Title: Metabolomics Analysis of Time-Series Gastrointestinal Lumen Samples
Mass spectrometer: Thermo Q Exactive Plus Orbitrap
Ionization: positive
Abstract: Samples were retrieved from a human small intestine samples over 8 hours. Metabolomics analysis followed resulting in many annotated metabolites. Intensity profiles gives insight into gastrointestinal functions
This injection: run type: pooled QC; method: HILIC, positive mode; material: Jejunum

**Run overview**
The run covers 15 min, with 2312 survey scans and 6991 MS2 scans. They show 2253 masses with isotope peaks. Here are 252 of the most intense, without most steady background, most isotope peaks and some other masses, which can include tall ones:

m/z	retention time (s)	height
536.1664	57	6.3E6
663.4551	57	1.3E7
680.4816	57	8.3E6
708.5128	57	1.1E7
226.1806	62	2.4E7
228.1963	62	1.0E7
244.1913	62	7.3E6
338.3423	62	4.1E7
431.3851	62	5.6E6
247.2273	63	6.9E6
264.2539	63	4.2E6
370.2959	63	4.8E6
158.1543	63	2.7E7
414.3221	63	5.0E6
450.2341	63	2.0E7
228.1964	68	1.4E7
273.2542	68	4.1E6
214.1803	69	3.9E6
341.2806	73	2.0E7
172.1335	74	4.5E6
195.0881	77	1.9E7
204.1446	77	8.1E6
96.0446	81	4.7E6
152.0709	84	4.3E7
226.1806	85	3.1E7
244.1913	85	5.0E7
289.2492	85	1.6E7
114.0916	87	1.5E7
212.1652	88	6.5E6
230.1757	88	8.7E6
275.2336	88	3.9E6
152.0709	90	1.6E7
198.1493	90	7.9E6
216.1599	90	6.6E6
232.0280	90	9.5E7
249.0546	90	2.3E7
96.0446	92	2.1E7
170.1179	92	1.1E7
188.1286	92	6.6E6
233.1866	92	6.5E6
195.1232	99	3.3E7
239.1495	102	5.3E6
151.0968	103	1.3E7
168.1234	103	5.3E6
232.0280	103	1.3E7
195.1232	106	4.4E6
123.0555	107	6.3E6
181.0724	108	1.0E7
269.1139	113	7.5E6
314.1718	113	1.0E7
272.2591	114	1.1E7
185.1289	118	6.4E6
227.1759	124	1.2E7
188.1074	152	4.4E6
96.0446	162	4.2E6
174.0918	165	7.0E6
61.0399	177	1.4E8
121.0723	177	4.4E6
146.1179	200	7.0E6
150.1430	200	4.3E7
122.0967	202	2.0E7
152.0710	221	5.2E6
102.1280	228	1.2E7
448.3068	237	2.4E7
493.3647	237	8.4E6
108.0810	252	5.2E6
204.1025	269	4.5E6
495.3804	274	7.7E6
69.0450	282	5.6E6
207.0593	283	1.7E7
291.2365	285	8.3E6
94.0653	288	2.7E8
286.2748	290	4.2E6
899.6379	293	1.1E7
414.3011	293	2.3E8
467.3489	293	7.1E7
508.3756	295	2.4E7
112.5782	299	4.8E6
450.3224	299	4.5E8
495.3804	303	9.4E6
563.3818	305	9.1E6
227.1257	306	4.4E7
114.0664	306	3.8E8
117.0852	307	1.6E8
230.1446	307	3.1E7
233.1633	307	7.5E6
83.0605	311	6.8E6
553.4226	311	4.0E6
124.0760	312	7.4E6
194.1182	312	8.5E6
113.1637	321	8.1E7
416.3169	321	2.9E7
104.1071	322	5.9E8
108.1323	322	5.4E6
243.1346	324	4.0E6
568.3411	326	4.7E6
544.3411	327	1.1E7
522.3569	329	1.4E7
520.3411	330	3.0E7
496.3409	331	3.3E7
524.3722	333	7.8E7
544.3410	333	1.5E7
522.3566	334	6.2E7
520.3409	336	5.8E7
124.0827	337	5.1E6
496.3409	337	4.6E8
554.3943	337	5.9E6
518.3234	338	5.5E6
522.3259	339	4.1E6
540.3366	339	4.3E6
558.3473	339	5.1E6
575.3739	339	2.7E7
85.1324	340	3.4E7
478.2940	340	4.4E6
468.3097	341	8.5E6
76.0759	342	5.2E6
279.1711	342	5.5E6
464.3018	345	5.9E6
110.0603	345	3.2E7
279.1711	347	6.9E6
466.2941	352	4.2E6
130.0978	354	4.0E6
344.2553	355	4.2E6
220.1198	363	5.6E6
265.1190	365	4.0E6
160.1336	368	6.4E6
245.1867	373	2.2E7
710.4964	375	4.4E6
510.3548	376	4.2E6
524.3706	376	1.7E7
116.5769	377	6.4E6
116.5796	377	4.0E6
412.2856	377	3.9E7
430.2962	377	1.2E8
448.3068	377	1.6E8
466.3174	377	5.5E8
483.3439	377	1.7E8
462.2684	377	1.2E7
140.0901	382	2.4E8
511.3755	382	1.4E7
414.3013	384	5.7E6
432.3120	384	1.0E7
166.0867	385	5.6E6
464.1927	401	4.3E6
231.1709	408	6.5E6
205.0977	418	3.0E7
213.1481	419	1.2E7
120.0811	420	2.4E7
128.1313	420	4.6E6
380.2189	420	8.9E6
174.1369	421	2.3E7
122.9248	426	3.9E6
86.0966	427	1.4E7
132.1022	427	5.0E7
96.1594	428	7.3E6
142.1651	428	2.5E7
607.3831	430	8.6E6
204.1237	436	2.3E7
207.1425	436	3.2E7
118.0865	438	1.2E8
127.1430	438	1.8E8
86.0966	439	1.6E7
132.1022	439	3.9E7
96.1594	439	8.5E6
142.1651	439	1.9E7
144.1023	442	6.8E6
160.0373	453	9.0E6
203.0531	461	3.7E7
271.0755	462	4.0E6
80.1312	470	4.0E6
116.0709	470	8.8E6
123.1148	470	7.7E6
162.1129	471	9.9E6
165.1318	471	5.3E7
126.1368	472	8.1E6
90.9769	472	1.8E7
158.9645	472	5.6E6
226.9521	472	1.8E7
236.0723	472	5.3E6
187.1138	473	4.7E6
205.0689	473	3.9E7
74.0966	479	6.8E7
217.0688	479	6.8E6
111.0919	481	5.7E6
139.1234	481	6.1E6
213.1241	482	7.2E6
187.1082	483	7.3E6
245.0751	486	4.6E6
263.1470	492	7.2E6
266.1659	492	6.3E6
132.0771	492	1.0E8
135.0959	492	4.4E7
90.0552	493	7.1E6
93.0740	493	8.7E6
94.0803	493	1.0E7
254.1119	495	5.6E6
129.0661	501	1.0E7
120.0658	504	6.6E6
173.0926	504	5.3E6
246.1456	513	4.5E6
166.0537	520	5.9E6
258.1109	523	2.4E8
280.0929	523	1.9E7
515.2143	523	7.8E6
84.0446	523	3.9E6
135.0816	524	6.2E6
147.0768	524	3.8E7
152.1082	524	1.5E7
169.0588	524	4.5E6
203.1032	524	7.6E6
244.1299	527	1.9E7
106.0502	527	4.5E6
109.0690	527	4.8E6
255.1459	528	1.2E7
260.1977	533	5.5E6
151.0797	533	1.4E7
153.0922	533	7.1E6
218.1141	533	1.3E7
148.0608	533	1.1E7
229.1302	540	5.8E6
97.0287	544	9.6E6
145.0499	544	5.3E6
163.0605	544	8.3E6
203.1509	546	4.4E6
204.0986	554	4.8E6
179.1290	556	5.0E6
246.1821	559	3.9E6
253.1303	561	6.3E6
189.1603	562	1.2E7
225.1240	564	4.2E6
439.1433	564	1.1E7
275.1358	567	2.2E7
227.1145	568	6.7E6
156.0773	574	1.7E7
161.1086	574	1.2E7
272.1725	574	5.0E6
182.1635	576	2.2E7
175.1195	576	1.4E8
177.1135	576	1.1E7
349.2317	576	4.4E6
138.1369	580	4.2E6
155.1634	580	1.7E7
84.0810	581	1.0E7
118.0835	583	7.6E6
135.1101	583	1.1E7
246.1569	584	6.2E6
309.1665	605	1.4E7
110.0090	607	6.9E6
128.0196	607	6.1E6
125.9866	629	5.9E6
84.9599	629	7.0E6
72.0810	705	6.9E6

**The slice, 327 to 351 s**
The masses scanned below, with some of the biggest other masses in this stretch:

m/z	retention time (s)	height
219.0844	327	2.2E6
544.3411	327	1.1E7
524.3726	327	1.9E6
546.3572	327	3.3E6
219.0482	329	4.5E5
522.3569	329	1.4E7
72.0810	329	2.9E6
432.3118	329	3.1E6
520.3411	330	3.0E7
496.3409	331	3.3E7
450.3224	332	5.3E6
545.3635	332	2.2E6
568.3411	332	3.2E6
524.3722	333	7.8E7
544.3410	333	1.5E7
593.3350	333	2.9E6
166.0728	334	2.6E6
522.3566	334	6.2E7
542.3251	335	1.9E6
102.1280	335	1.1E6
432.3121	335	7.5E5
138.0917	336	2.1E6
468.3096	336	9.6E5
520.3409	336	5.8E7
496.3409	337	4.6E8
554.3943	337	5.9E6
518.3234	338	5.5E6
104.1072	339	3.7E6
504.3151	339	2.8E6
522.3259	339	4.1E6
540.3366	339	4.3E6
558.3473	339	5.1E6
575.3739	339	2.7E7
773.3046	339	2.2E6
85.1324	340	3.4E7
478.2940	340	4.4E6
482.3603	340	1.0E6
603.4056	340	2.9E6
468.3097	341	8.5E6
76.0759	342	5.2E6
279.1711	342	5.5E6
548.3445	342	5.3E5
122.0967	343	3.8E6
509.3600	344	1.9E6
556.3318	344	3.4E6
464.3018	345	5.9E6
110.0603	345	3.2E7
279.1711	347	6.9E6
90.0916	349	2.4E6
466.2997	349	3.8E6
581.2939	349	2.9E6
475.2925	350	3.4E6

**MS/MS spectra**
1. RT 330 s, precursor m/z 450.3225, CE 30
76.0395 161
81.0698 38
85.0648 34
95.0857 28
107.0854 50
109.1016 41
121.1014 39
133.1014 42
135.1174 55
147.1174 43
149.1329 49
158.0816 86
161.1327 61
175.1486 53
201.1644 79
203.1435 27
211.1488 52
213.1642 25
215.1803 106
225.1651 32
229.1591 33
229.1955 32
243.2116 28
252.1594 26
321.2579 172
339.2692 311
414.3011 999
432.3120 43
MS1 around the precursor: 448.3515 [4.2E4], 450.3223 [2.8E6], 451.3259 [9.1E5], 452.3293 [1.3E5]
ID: [M+H]+ of Glycoursodeoxycholic acid (C26H43NO5); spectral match. CC(CCC(=O)NCC(=O)O)C1CCC2C3C(O)CC4CC(O)CCC4(C)C3CCC12C Could also be glycodeoxycholic acid (CC(CCC(=O)NCC(=O)O)C1CCC2C3CCC4CC(O)CCC4(C)C3CC(O)C12C). Belongs to Lipids and lipid-like molecules > Steroids and steroid derivatives.
Annotated peaks:
76.0395 C2H6NO2+
81.0698 C6H9+
85.0648 C5H9O+
95.0857 C7H11+
107.0854 C8H11+
109.1016 C8H13+
121.1014 C9H13+
133.1014 C10H13+
135.1174 C10H15+
147.1174 C11H15+
149.1329 C11H17+
158.0816 C7H12NO3+
161.1327 C12H17+
175.1486 C13H19+
201.1644 C15H21+
211.1488 C16H19+
213.1642 C16H21+
215.1803 C16H23+
229.1591 C16H21O+
229.1955 C17H25+
243.2116 C18H27+
252.1594 C14H22NO3+
321.2579 C24H33+
339.2692 C24H35O+
414.3011 C26H40NO3+ (loss of 2 H2O)
432.3120 C26H42NO4+ (loss of H2O)

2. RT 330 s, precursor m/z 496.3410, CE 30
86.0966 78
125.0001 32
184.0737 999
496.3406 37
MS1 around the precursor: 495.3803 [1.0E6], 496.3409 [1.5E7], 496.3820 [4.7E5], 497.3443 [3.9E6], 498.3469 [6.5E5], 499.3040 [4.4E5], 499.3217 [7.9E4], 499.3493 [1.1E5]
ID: Composition C24H51NO7P+; not identified further. Confidence 0.99. Likely class: Glycerophospholipids.
Annotated peaks:
86.0966 C5H12N+
184.0737 C5H15NO4P+
496.3406 precursor

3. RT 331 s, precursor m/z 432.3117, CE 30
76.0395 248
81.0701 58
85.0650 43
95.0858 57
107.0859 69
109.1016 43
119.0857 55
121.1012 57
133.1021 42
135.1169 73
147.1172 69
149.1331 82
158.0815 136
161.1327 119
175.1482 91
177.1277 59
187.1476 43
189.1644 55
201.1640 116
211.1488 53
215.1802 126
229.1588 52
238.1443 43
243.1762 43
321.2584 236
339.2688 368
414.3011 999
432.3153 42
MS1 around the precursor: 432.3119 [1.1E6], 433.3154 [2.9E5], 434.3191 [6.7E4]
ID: Composition C26H42NO4+; not identified further. Confidence 1.00. Likely class: Steroids and steroid derivatives.
Annotated peaks:
76.0395 C2H6NO2+
81.0701 C6H9+
85.0650 C5H9O+
95.0858 C7H11+
107.0859 C8H11+
109.1016 C8H13+
119.0857 C9H11+
121.1012 C9H13+
133.1021 C10H13+
135.1169 C10H15+
147.1172 C11H15+
149.1331 C11H17+
158.0815 C7H12NO3+
161.1327 C12H17+
175.1482 C13H19+
177.1277 C12H17O+
189.1644 C14H21+
201.1640 C15H21+
211.1488 C16H19+
215.1802 C16H23+
229.1588 C16H21O+
238.1443 C13H20NO3+
321.2584 C24H33+
339.2688 C24H35O+ (loss of C2H7NO3)
414.3011 C26H40NO3+ (loss of H2O)
432.3153 precursor

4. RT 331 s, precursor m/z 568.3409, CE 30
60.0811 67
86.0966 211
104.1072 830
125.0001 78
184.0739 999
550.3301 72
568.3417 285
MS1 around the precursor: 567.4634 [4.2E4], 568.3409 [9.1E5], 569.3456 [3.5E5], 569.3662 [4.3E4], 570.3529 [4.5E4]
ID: [M+H]+ of LPC 22:6, C30H50NO7P (rule-based lipid annotation).
Annotated peaks:
60.0811 C3H10N+
86.0966 C5H12N+
104.1072 C5H14NO+
125.0001 C2H6O4P+
184.0739 C5H15NO4P+
550.3301 C30H49NO6P+ (loss of H2O)
568.3417 precursor

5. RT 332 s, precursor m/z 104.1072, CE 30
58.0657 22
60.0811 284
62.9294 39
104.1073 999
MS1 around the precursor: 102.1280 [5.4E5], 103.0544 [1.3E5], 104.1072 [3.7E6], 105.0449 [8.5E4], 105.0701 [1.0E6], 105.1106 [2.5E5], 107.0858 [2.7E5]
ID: Composition C5H14NO+; not identified further. Confidence 1.00. Likely class: Organonitrogen compounds. Possibly formed in the source.
Annotated peaks:
58.0657 C3H8N+ (loss of C2H6O)
60.0811 C3H10N+ (loss of C2H4O)
104.1073 precursor

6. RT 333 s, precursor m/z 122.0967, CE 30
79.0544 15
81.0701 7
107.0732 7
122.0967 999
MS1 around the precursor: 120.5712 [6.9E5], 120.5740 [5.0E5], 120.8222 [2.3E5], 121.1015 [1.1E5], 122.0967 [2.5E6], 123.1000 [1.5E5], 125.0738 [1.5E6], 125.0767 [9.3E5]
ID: Composition C8H12N+; not identified further. Confidence 1.00.
Annotated peaks:
79.0544 C6H7+ (loss of C2H5N)
81.0701 C6H9+ (loss of C2H3N)
107.0732 C7H9N+•
122.0967 precursor

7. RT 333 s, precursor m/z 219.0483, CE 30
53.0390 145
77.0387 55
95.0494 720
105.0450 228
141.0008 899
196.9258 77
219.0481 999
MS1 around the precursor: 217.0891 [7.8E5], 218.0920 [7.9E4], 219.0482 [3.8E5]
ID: Ion C12H11O2S+, likely [M+H]+ of C12H10O2S; structure open. Confidence 1.00. Likely class: Benzene and substituted derivatives.
Ranked candidates for C12H10O2S [M+H]+:
Diphenylsulfone, O=S(=O)(c1ccccc1)c1ccccc1 0.45
not listed 0.55
Annotated peaks:
53.0390 C4H5+
77.0387 C6H5+
95.0494 C6H7O+
141.0008 C6H5O2S+ (loss of C6H6)
219.0481 precursor

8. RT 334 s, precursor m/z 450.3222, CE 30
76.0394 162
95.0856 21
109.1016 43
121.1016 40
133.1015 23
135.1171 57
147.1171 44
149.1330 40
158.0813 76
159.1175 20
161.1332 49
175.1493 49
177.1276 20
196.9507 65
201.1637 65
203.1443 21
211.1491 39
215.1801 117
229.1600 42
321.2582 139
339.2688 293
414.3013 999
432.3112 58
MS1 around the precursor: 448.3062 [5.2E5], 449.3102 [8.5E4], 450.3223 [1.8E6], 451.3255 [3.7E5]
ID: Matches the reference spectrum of Glycoursodeoxycholic acid. Formula C26H43NO5, ion [M+H]+, structure CC(CCC(=O)NCC(=O)O)C1CCC2C3C(O)CC4CC(O)CCC4(C)C3CCC12C. Alternative with the same formula: glycodeoxycholic acid (CC(CCC(=O)NCC(=O)O)C1CCC2C3CCC4CC(O)CCC4(C)C3CC(O)C12C). Class: Lipids and lipid-like molecules > Steroids and steroid derivatives.
Annotated peaks:
76.0394 C2H6NO2+
95.0856 C7H11+
109.1016 C8H13+
121.1016 C9H13+
133.1015 C10H13+
135.1171 C10H15+
147.1171 C11H15+
149.1330 C11H17+
158.0813 C7H12NO3+
159.1175 C12H15+
161.1332 C12H17+
175.1493 C13H19+
177.1276 C12H17O+
201.1637 C15H21+
211.1491 C16H19+
215.1801 C16H23+
229.1600 C16H21O+
321.2582 C24H33+
339.2688 C24H35O+
414.3013 C26H40NO3+ (loss of 2 H2O)
432.3112 C26H42NO4+ (loss of H2O)

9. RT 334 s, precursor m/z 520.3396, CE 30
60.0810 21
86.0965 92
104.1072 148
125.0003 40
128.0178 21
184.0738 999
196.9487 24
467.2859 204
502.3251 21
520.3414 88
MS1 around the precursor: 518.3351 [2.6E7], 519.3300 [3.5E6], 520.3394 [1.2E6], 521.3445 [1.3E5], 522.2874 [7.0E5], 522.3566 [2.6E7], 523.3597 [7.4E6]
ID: lysophosphatidylcholine; LPC 18:2; C26H50NO7P; [M+H]+.
Annotated peaks:
86.0965 C5H12N+
104.1072 C5H14NO+
125.0003 C2H6O4P+
184.0738 C5H15NO4P+
520.3414 precursor

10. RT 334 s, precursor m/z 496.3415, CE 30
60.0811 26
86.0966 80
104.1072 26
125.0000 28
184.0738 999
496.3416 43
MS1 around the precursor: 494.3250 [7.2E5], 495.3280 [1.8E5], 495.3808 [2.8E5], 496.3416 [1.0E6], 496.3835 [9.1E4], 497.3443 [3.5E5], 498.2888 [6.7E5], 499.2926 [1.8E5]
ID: Lipid: LPC 16:0 (C24H50NO7P, [M+H]+).
Annotated peaks:
86.0966 C5H12N+
184.0738 C5H15NO4P+
496.3416 precursor

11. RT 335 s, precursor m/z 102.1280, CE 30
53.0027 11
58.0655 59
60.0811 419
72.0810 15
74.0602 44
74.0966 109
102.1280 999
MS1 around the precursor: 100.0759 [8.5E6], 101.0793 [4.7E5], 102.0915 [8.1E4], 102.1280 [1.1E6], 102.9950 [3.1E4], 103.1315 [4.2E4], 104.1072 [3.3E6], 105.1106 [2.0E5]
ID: Composition C6H16N+; not identified further. Confidence 1.00. Likely class: Organonitrogen compounds.
Annotated peaks:
58.0655 C3H8N+ (loss of C3H8)
60.0811 C3H10N+ (loss of C3H6)
74.0966 C4H12N+ (loss of C2H4)
102.1280 precursor

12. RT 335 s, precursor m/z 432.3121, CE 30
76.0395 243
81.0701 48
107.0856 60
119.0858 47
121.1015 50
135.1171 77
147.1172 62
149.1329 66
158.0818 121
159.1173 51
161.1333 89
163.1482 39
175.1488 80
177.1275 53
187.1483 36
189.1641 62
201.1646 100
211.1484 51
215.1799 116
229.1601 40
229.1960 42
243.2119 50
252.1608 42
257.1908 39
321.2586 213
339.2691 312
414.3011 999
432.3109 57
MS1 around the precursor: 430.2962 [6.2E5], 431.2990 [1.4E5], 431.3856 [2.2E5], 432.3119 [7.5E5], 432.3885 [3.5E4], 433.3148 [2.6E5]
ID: [M+H-H2O]+ of Glycoursodeoxycholic acid (C26H43NO5); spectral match. CC(CCC(=O)NCC(=O)O)C1CCC2C3C(O)CC4CC(O)CCC4(C)C3CCC12C. (Lipids and lipid-like molecules / Steroids and steroid derivatives).
Annotated peaks:
76.0395 C2H6NO2+
81.0701 C6H9+
107.0856 C8H11+
119.0858 C9H11+
121.1015 C9H13+
135.1171 C10H15+
147.1172 C11H15+
149.1329 C11H17+
158.0818 C7H12NO3+ (*C(C)CCC(=O)NCC(=O)O)
159.1173 C12H15+
161.1333 C12H17+
163.1482 C12H19+
175.1488 C13H19+
177.1275 C12H17O+
187.1483 C14H19+
189.1641 C14H21+
201.1646 C15H21+
211.1484 C16H19+
215.1799 C16H23+
229.1601 C16H21O+
229.1960 C17H25+
243.2119 C18H27+
252.1608 C14H22NO3+
257.1908 C18H25O+
321.2586 C24H33+
339.2691 C24H35O+ (loss of C2H7NO3)
414.3011 C26H40NO3+ (loss of H2O)
432.3109 precursor

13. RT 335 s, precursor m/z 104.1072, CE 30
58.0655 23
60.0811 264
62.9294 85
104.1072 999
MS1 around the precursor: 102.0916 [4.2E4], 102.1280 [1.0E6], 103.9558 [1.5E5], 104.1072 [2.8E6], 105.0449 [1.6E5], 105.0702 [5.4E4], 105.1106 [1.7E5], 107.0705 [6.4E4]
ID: Composition C5H14NO+; not identified further. Confidence 1.00. Likely class: Organonitrogen compounds. Possibly formed in the source.
Annotated peaks:
58.0655 C3H8N+ (loss of C2H6O)
60.0811 C3H10N+ (loss of C2H4O)
104.1072 precursor

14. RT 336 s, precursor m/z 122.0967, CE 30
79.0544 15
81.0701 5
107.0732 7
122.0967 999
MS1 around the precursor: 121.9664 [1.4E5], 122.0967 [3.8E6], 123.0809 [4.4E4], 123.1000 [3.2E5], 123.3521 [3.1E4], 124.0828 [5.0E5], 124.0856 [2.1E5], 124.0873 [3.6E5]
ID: Composition C8H12N+; not identified further. Confidence 1.00.
Annotated peaks:
79.0544 C6H7+ (loss of C2H5N)
81.0701 C6H9+ (loss of C2H3N)
107.0732 C7H9N+•
122.0967 precursor

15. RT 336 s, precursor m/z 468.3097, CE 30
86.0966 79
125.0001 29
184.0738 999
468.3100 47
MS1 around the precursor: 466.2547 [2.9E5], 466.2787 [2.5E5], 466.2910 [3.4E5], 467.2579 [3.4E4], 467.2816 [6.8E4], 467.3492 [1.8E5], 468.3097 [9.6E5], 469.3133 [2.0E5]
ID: C22H46NO7P, seen as [M+H]+: LPC 14:0. (lysophosphatidylcholine).
Annotated peaks:
86.0966 C5H12N+
125.0001 C2H6O4P+
184.0738 C5H15NO4P+
468.3100 precursor

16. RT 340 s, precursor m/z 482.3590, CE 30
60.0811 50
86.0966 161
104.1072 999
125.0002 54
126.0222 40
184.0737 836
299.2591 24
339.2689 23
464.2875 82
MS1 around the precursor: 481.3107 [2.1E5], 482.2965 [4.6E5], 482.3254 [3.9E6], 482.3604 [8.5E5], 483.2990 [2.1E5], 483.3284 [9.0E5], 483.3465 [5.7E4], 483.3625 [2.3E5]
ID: Small ions: 104.1072 C5H14NO+, 86.0966 C5H12N+. Possible markers: 104.1072 (choline). The spectrum may be mixed.

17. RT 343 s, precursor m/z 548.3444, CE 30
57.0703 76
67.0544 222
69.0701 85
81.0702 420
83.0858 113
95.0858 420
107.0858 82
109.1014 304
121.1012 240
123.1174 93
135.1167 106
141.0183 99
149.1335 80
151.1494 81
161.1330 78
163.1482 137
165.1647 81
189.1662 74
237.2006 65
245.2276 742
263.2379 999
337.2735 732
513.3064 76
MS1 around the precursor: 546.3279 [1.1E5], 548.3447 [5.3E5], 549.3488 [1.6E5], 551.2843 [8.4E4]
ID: Ion C27H50NO10+, likely [M+NH4]+ of C27H46O10; structure open. Confidence 0.90. Likely class: Fatty Acyls.
Annotated peaks:
57.0703 C4H9+
67.0544 C5H7+
69.0701 C5H9+
81.0702 C6H9+
83.0858 C6H11+
95.0858 C7H11+
107.0858 C8H11+
109.1014 C8H13+
121.1012 C9H13+
123.1174 C9H15+
135.1167 C10H15+
141.0183 C6H5O4+
149.1335 C11H17+
151.1494 C11H19+
161.1330 C12H17+
163.1482 C12H19+
165.1647 C12H21+
245.2276 C18H29+
263.2379 C18H31O+
513.3064 C27H45O9+ (loss of H2O + NH3)

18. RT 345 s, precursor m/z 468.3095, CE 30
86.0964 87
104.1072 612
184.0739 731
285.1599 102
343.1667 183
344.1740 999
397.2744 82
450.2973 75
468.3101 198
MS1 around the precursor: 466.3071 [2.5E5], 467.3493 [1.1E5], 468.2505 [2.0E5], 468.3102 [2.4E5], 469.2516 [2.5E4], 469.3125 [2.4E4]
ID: Lipid: LPC 14:0 (C22H46NO7P, [M+H]+).
Annotated peaks:
86.0964 C5H12N+
104.1072 C5H14NO+
184.0739 C5H15NO4P+
468.3101 precursor

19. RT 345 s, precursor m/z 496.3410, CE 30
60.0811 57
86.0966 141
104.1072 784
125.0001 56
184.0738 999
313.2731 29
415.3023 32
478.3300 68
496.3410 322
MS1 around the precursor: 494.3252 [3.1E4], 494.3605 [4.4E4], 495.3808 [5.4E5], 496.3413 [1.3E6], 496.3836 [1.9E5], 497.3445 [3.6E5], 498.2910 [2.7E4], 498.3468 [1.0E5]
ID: Lipid: LPC 16:0 (C24H50NO7P, [M+H]+).
Annotated peaks:
60.0811 C3H10N+
86.0966 C5H12N+
104.1072 C5H14NO+
125.0001 C2H6O4P+
184.0738 C5H15NO4P+
478.3300 C24H49NO6P+ (loss of H2O)
496.3410 precursor

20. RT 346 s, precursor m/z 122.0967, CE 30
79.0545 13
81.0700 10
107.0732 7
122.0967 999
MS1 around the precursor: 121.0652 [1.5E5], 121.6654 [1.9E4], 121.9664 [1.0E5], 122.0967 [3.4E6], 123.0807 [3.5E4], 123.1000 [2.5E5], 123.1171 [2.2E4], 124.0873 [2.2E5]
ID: Composition C8H12N+; not identified further. Confidence 1.00.
Annotated peaks:
79.0545 C6H7+ (loss of C2H5N)
81.0700 C6H9+ (loss of C2H3N)
107.0732 C7H9N+•
122.0967 precursor

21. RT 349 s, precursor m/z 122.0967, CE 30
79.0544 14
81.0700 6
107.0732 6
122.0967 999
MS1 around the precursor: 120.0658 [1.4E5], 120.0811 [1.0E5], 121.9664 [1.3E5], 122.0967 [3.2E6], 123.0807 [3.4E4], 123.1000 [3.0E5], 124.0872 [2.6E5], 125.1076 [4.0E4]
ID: Composition C8H12N+; not identified further. Confidence 1.00.
Annotated peaks:
79.0544 C6H7+ (loss of C2H5N)
81.0700 C6H9+ (loss of C2H3N)
107.0732 C7H9N+•
122.0967 precursor

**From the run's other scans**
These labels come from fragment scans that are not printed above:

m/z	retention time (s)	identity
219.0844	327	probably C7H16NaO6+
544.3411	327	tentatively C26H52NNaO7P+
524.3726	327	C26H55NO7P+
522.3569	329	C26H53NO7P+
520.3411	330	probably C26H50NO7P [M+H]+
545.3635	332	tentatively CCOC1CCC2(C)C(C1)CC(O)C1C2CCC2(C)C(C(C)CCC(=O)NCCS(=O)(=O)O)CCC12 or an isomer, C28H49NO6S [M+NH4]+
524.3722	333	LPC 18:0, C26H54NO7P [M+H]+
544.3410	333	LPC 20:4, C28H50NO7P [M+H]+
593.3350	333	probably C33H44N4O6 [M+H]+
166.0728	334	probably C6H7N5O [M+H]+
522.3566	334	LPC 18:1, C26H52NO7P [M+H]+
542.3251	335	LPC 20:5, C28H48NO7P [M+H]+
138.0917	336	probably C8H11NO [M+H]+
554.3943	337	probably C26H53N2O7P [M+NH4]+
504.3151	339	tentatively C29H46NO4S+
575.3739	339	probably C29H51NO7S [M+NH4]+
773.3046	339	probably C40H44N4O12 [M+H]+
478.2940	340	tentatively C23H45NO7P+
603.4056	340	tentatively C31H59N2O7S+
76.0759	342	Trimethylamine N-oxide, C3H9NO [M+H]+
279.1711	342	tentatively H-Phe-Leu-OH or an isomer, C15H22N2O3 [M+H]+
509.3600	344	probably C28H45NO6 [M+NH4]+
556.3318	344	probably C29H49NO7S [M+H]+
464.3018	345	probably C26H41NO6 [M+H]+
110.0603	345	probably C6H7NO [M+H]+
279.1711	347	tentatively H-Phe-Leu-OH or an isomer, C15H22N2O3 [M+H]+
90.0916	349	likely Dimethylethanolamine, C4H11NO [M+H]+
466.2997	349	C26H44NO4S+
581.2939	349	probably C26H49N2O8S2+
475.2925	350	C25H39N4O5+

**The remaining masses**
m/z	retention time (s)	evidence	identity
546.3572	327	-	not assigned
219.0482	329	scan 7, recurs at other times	probably C12H10O2S [M+H]+ (perhaps background, or a peak's tail)
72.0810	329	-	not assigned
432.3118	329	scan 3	C26H42NO4+
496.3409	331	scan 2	C24H51NO7P+
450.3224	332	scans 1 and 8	putatively Glycoursodeoxycholic acid or an isomer, C26H43NO5 [M+H]+
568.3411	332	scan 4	LPC 22:6, C30H50NO7P [M+H]+
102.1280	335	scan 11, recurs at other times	C6H16N+ (perhaps background, or a peak's tail)
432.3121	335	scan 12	putatively Glycoursodeoxycholic acid, C26H43NO5 [M+H-H2O]+
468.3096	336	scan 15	putatively LPC 14:0, C22H46NO7P [M+H]+
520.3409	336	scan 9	LPC 18:2, C26H50NO7P [M+H]+
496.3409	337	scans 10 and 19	LPC 16:0, C24H50NO7P [M+H]+
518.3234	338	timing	probably [M+Na]+ of the molecule that gives 496.3409 (LPC 16:0)
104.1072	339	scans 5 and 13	C5H14NO+
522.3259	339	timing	probably [M+H-2H2O]+ of the molecule that gives 575.3739 (C29H51NO7S)
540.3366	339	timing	probably [M+H-H2O]+ of the molecule that gives 575.3739 (C29H51NO7S)
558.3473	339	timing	probably [M+H]+ of the molecule that gives 575.3739 (C29H51NO7S)
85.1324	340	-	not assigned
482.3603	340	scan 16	not assigned
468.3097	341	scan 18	LPC 14:0, C22H46NO7P [M+H]+
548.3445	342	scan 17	probably C27H46O10 [M+NH4]+
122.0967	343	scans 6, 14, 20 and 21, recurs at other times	C8H12N+ (perhaps background, or a peak's tail)

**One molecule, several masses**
- At 337 s, 2 masses probably come from one molecule, LPC 16:0 (C24H50NO7P): 496.3409 [M+H]+ and 518.3234 [M+Na]+.
- At 339 s, 4 masses probably come from one molecule, C29H51NO7S: 575.3739 [M+NH4]+, 558.3473 [M+H]+, 540.3366 [M+H-H2O]+ and 522.3259 [M+H-2H2O]+.